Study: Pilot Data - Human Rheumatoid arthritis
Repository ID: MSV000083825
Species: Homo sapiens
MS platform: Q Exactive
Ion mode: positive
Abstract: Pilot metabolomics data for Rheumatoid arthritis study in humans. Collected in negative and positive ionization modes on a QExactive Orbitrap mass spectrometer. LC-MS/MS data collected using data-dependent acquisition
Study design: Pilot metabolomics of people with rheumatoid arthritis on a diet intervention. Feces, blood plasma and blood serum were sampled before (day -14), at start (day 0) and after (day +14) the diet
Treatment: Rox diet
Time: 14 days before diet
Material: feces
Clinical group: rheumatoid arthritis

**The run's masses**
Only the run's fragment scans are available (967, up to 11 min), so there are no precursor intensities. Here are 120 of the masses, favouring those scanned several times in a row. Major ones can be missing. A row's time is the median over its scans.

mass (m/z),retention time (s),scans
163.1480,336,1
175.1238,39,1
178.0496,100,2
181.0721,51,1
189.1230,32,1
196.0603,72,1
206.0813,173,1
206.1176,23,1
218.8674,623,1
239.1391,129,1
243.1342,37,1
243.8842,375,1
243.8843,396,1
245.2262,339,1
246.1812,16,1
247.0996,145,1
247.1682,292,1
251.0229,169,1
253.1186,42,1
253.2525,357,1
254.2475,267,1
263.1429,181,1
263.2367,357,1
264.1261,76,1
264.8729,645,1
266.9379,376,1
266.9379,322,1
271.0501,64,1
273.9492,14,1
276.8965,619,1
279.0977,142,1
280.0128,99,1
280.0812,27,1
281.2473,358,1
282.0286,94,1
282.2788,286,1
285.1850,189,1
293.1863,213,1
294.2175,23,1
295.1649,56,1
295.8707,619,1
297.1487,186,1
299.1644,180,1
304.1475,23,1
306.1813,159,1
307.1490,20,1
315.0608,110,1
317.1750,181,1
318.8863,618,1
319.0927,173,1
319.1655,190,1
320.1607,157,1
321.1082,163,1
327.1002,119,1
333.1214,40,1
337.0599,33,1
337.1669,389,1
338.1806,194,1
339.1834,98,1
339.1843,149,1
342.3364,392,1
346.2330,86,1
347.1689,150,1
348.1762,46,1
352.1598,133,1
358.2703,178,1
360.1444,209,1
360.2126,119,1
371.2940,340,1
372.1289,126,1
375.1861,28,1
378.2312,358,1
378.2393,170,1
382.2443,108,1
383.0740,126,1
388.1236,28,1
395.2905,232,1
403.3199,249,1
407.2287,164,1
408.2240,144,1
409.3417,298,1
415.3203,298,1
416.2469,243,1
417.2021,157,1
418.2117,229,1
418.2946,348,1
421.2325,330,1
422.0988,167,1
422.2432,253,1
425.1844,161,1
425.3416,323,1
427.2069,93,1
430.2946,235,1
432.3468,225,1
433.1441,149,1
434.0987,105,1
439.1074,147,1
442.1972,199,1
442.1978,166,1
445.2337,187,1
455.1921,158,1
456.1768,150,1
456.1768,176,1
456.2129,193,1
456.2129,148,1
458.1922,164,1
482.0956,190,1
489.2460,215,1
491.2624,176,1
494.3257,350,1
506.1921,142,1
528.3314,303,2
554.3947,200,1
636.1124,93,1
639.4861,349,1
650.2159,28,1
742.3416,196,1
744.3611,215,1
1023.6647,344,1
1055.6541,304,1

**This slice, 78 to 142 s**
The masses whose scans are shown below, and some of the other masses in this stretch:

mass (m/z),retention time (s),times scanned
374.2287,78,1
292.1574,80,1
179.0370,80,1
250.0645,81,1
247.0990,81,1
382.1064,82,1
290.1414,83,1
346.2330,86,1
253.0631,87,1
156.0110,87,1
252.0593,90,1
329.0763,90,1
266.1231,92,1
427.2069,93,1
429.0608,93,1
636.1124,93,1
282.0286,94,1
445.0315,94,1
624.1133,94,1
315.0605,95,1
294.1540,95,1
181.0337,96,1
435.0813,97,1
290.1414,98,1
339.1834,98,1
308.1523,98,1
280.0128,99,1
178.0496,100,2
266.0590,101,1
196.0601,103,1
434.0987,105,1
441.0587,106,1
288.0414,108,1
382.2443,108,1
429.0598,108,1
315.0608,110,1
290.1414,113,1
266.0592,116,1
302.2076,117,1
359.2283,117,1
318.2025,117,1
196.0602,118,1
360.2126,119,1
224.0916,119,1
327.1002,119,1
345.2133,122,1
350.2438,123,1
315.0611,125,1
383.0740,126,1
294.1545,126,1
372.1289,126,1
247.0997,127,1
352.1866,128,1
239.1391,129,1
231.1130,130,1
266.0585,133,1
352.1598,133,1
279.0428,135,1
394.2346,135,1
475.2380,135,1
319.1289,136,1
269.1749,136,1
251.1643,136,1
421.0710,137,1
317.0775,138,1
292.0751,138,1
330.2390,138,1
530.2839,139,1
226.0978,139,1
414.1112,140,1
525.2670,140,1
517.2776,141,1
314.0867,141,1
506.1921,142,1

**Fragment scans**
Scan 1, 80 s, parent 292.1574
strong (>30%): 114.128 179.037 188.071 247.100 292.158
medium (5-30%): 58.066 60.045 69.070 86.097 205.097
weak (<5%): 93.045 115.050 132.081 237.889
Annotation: Assigned product ions: 179.037 C9H8ClN2+, 114.128 C7H16N+. [M+H]+ of C16H22ClN3, probably Desethylchloroquine, CCNCCCC(C)Nc1ccnc2cc(Cl)ccc12. Likely class: Quinolines and derivatives.
Chance of each structure for C16H22ClN3 [M+H]+:
- Desethylchloroquine, CCNCCCC(C)Nc1ccnc2cc(Cl)ccc12 0.75
- CC(CCCN(C)C)Nc1ccnc2cc(Cl)ccc12 0.03
- none of these 0.22

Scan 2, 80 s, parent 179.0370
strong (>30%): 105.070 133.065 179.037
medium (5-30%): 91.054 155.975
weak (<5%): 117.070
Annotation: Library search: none. Formula: undetermined. Fragments with one fitting formula: 91.054 C7H7+.

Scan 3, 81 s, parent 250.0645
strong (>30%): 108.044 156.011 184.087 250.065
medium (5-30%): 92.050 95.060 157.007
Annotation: Fragment formulas: 184.087 C11H10N3+, 156.011 C6H6NO2S+, 108.044 C6H6NO+. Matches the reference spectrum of Sulfapyridine. Formula C11H11N3O2S, ion [M+H]+, structure Nc1ccc(S(=O)(=O)Nc2ccccn2)cc1. Regioisomers cannot be ruled out by MS2. Class: Benzenoids / Benzene and substituted derivatives.

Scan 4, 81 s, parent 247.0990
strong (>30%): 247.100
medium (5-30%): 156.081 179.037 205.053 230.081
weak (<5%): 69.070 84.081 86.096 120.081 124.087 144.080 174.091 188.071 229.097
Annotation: Likely calcium adduct ion: CaC11H17N3O+.

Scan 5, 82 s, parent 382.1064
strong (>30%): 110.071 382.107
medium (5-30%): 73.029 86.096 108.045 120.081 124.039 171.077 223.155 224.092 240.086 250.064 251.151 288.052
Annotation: C16H20N3O6S+; most likely C16H19N3O6S as [M+H]+. No structure assigned. Likely class: Benzene and substituted derivatives. A better scan would help confirm this.
Chance of each structure for C16H19N3O6S [M+H]+:
- O=S(=O)(Nc1ccccn1)c1ccc(NC2OCC(O)C(O)C2O)cc1 (in silico) 0.20
- O=S(=O)(Nc1ccccn1)c1ccc(N=CC(O)C(O)C(O)CO)cc1 0.04
- none of these 0.76

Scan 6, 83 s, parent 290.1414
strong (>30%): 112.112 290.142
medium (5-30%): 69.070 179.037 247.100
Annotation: Peaks explained: 247.100 C14H16ClN2+, 179.037 C9H8ClN2+, 112.112 C7H14N+. The ion is C16H21ClN3+. Likely class: Quinolines and derivatives.

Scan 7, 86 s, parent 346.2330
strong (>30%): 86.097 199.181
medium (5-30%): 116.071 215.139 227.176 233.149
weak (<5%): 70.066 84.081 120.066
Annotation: Fragments: 233.149 C10H21N2O4+, 227.176 C12H23N2O2+, 215.139 C10H19N2O3+, 199.181 C11H23N2O+, 116.071 C5H10NO2+, 86.097 C5H12N+. Tentatively Leu-Leu-Thr, CC(C)CC(N)C(=O)NC(CC(C)C)C(=O)NC(C(=O)O)C(C)O or a related isomer (C16H31N3O5, [M+H]+). Likely class: Polypeptides.

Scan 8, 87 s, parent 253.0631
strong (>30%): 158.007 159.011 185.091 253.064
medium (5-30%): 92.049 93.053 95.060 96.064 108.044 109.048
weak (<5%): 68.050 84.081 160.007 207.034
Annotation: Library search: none. Formula: undetermined. Fragments with one fitting formula: 108.044 C6H6NO+, 95.060 C5H7N2+, 92.049 C6H6N+, 84.081 C5H10N+, 68.050 C4H6N+.

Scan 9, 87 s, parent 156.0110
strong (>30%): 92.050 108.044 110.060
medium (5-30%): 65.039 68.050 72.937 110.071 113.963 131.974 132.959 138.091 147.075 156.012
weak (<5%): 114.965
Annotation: Tentative composition C6H6NO2S+. This spectrum alone may not be enough to confirm it.

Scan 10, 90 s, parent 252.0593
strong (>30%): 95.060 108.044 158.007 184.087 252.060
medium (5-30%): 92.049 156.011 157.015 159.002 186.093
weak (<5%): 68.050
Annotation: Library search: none. Formula: undetermined. Fragments with one fitting formula: 95.060 C5H7N2+.

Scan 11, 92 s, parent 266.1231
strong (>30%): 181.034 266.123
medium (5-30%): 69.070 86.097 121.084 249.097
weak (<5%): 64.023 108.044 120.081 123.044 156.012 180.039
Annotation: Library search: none. Formula: undetermined. Losses from the precursor: NH3 to 249.097. Fragments with one fitting formula: 86.097 C5H12N+, 69.070 C5H9+. Possible markers: 86.097 (leucine or isoleucine immonium).

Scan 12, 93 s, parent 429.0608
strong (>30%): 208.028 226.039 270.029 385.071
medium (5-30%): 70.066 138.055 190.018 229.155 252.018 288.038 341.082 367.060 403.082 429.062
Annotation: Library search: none. Formula: undetermined. Losses from the precursor: CO2 to 385.071. Fragments with one fitting formula: 138.055 C7H8NO2+, 70.066 C4H8N+.

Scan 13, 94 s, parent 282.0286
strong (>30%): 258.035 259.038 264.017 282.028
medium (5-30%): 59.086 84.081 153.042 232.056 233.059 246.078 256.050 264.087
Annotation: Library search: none. Formula: undetermined. Fragments with one fitting formula: 84.081 C5H10N+, 59.086 C4H11+. Possible markers: 84.081 (lysine or pipecolate immonium).

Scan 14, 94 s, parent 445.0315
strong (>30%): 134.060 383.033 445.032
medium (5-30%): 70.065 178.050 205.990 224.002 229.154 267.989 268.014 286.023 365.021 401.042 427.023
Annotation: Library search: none. Formula: undetermined. Losses from the precursor: CO2 to 401.042. Fragments with one fitting formula: 70.065 C4H8N+.

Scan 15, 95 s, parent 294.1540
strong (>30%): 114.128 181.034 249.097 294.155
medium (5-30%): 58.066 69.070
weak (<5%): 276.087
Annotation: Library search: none. Formula: undetermined. Losses from the precursor: C2H7N to 249.097. Fragments with one fitting formula: 114.128 C7H16N+, 69.070 C5H9+, 58.066 C3H8N+.

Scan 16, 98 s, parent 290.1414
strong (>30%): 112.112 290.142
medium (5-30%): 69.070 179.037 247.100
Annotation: Peaks explained: 247.100 C14H16ClN2+, 179.037 C9H8ClN2+, 112.112 C7H14N+, 69.070 C5H9+. The ion is C16H21ClN3+. Likely class: Quinolines and derivatives.

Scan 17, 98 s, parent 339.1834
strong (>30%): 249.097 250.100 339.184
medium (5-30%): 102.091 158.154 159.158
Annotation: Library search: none. Formula: undetermined. Fragments with one fitting formula: 158.154 C9H20NO+, 102.091 C5H12NO+.

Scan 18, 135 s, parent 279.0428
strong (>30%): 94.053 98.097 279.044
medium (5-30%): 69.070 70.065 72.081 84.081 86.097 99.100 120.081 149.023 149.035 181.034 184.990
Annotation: Fragments: 184.990 C7H5O4S+, 149.035 C7H5N2O2+, 149.023 C8H5O3+. C12H11N2O4S+; most likely C12H10N2O4S as [M+H]+. No structure assigned.

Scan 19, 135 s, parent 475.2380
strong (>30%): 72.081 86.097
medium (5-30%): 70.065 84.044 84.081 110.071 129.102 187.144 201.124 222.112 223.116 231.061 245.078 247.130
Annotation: Assigned ions: 86.097 C5H12N+, 72.081 C4H10N+. C20H35N4O9+; most likely C20H34N4O9 as [M+H]+. No structure assigned. Likely class: Polypeptides.

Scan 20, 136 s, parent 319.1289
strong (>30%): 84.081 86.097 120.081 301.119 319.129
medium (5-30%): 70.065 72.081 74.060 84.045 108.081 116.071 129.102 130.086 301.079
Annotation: Tentative composition C16H19N2O5+. This ion alone may not settle the call.

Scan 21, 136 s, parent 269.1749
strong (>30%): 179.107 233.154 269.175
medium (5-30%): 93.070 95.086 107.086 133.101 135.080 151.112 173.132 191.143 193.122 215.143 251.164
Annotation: Assigned product ions: 233.154 C15H21O2+, 191.143 C13H19O+, 179.107 C11H15O2+. C15H25O4+; most likely C15H24O4 as [M+H]+. No structure assigned.
Chance of each structure for C15H24O4 [M+H]+:
- Deoxydihydro-artemisinin, CC1CCC2C(C)C(O)OC3OC4(C)CCC1C32O4 0.10
- CC1CCC2C(C)COC3OC4(C)CCC1C32OO4 0.03
- none of these 0.87

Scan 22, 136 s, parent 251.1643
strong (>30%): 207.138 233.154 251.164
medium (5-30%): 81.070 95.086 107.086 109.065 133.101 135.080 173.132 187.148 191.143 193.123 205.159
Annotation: Appears at about the same time as scan 21, and together they fit one molecule, C15H24O4, as [M+H]+ there and [M+H-H2O]+ here. From this scan alone: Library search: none. Formula: undetermined. Losses from the precursor: H2O to 233.154, CH2O2 to 205.159, C2H4O2 to 191.143, CH2O2 + H2O to 187.148. Fragments with one fitting formula: 133.101 C10H13+, 109.065 C7H9O+, 107.086 C8H11+, 95.086 C7H11+, 81.070 C6H9+.

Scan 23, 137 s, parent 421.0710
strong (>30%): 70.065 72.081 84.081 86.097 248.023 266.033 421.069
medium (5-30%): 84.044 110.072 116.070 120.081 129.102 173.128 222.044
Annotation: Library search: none. Candidate ion formulas, none certain: C18H17N2O8S+, score 0.10. Fragments with one fitting formula: 129.102 C6H13N2O+, 86.097 C5H12N+, 84.081 C5H10N+, 72.081 C4H10N+, 70.065 C4H8N+. Possible markers: 86.097 (leucine or isoleucine immonium), 84.081 (lysine or pipecolate immonium), 70.065 (proline immonium).

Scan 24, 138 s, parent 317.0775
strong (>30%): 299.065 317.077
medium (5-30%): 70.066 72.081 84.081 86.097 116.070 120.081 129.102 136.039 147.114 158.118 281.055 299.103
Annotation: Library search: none. Formula: undetermined. Fragments with one fitting formula: 120.081 C8H10N+, 86.097 C5H12N+, 84.081 C5H10N+, 72.081 C4H10N+, 70.066 C4H8N+. Possible markers: 86.097 (leucine or isoleucine immonium), 84.081 (lysine or pipecolate immonium), 70.066 (proline immonium).

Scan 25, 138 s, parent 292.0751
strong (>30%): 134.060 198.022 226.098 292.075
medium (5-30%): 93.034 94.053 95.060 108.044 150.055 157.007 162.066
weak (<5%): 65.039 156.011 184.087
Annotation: Fragments: 226.098 C13H12N3O+, 198.022 C8H8NO3S+, 162.066 C8H8N3O+, 134.060 C8H8NO+, 108.044 C6H6NO+, 95.060 C5H7N2+. [M+H]+ of C13H13N3O3S, probably CC(=O)Nc1ccc(S(=O)(=O)Nc2ccccn2)cc1. Likely class: Benzene and substituted derivatives.
Chance of each structure for C13H13N3O3S [M+H]+:
- CC(=O)Nc1ccc(S(=O)(=O)Nc2ccccn2)cc1 0.82
- none of these 0.18

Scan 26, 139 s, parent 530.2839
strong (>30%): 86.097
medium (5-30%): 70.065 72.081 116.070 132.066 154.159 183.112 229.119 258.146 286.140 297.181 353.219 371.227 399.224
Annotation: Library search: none. Candidate ion formulas, none certain: C26H41N3NaO7+, score 0.13. Fragments with one fitting formula: 132.066 C5H10NO3+, 116.070 C5H10NO2+, 86.097 C5H12N+, 72.081 C4H10N+, 70.065 C4H8N+. Possible markers: 86.097 (leucine or isoleucine immonium).

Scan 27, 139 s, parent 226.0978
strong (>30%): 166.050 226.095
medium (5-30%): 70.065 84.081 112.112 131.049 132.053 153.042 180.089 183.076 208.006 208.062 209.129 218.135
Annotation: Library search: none. Formula: undetermined. Fragments with one fitting formula: 112.112 C7H14N+, 84.081 C5H10N+, 70.065 C4H8N+. Possible markers: 84.081 (lysine or pipecolate immonium), 70.065 (proline immonium).

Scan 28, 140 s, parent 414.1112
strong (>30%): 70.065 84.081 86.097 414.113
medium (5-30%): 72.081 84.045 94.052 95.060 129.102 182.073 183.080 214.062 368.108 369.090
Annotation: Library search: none. Candidate ion formulas, none certain: C20H20N3O5S+, score 0.86; C14H21N3NaO10+, score 0.13. If right, neutral C20H19N3O5S, [M+H]+. Under C20H20N3O5S+: assigned ions: 86.097 C5H12N+, 70.065 C4H8N+. Losses from the precursor: CH3NO to 369.090.

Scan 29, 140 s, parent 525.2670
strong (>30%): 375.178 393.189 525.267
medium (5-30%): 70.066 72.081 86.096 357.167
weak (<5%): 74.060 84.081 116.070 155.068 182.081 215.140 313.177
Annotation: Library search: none. Formula: undetermined. Fragments with one fitting formula: 116.070 C5H10NO2+, 86.096 C5H12N+, 84.081 C5H10N+, 72.081 C4H10N+, 70.066 C4H8N+. Possible markers: 86.096 (leucine or isoleucine immonium), 70.066 (proline immonium).

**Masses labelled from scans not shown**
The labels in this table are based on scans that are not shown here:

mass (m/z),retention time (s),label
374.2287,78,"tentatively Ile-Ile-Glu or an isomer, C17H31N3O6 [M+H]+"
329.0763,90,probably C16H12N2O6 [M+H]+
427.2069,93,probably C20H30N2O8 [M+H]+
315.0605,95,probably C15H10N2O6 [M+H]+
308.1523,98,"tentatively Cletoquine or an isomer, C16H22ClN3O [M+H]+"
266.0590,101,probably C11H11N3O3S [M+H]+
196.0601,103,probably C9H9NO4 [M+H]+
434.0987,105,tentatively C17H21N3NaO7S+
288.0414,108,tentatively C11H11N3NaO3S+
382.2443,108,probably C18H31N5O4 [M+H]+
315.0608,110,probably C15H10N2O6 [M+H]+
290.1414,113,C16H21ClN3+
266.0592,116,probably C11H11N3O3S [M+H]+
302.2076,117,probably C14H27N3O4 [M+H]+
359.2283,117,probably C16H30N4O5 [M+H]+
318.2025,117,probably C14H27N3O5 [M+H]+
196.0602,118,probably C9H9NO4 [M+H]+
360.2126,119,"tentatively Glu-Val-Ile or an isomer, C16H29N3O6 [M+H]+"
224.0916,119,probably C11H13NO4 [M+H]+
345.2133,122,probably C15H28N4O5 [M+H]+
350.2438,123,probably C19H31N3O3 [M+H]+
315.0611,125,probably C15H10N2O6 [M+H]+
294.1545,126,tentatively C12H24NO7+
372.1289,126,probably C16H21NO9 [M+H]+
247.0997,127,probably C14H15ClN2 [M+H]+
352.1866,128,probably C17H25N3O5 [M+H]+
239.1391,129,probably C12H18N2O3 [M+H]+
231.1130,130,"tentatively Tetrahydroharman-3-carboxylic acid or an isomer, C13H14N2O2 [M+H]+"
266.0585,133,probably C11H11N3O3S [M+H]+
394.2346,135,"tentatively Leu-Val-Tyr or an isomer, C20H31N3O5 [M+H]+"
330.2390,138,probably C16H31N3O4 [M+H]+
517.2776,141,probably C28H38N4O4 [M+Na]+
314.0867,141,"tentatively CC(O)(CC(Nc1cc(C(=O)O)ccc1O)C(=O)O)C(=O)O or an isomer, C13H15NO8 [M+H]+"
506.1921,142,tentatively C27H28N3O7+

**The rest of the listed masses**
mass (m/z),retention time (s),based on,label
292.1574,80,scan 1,"likely Desethylchloroquine, C16H22ClN3 [M+H]+"
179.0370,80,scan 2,not assigned
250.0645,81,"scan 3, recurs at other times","putatively Sulfapyridine, C11H11N3O2S [M+H]+, often an added standard (perhaps background, or a peak's tail)"
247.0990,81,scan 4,probably a calcium adduct ion
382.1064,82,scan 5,probably C16H19N3O6S [M+H]+
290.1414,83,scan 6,C16H21ClN3+
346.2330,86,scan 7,"tentatively Leu-Leu-Thr or an isomer, C16H31N3O5 [M+H]+"
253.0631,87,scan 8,not assigned
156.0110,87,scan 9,tentatively C6H6NO2S+
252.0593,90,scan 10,not assigned
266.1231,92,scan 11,not assigned
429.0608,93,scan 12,not assigned
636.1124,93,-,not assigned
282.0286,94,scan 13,not assigned
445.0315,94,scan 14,not assigned
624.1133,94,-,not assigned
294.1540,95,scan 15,not assigned
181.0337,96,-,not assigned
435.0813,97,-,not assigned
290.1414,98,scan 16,C16H21ClN3+
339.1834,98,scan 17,not assigned
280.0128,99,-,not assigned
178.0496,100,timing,probably [M+H-H2O]+ of the molecule that gives 196.0601 (C9H9NO4)
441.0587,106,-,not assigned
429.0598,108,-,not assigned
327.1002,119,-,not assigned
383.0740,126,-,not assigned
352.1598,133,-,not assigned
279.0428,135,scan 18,probably C12H10N2O4S [M+H]+
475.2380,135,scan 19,probably C20H34N4O9 [M+H]+
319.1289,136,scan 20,tentatively C16H19N2O5+
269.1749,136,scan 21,probably C15H24O4 [M+H]+
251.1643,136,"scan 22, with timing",probably [M+H-H2O]+ of the molecule that gives 269.1749 (C15H24O4)
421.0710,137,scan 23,not assigned
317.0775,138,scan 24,not assigned
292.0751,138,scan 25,"likely CC(=O)Nc1ccc(S(=O)(=O)Nc2ccccn2)cc1, C13H13N3O3S [M+H]+"
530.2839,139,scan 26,not assigned
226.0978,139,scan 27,not assigned
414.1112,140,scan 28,not assigned
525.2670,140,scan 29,not assigned

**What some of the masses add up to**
- At 103 s, 2 masses probably come from one molecule, C9H9NO4: 196.0601 [M+H]+ and 178.0496 [M+H-H2O]+.
- At 136 s, 2 masses probably come from one molecule, C15H24O4: 269.1749 [M+H]+ and 251.1643 [M+H-H2O]+.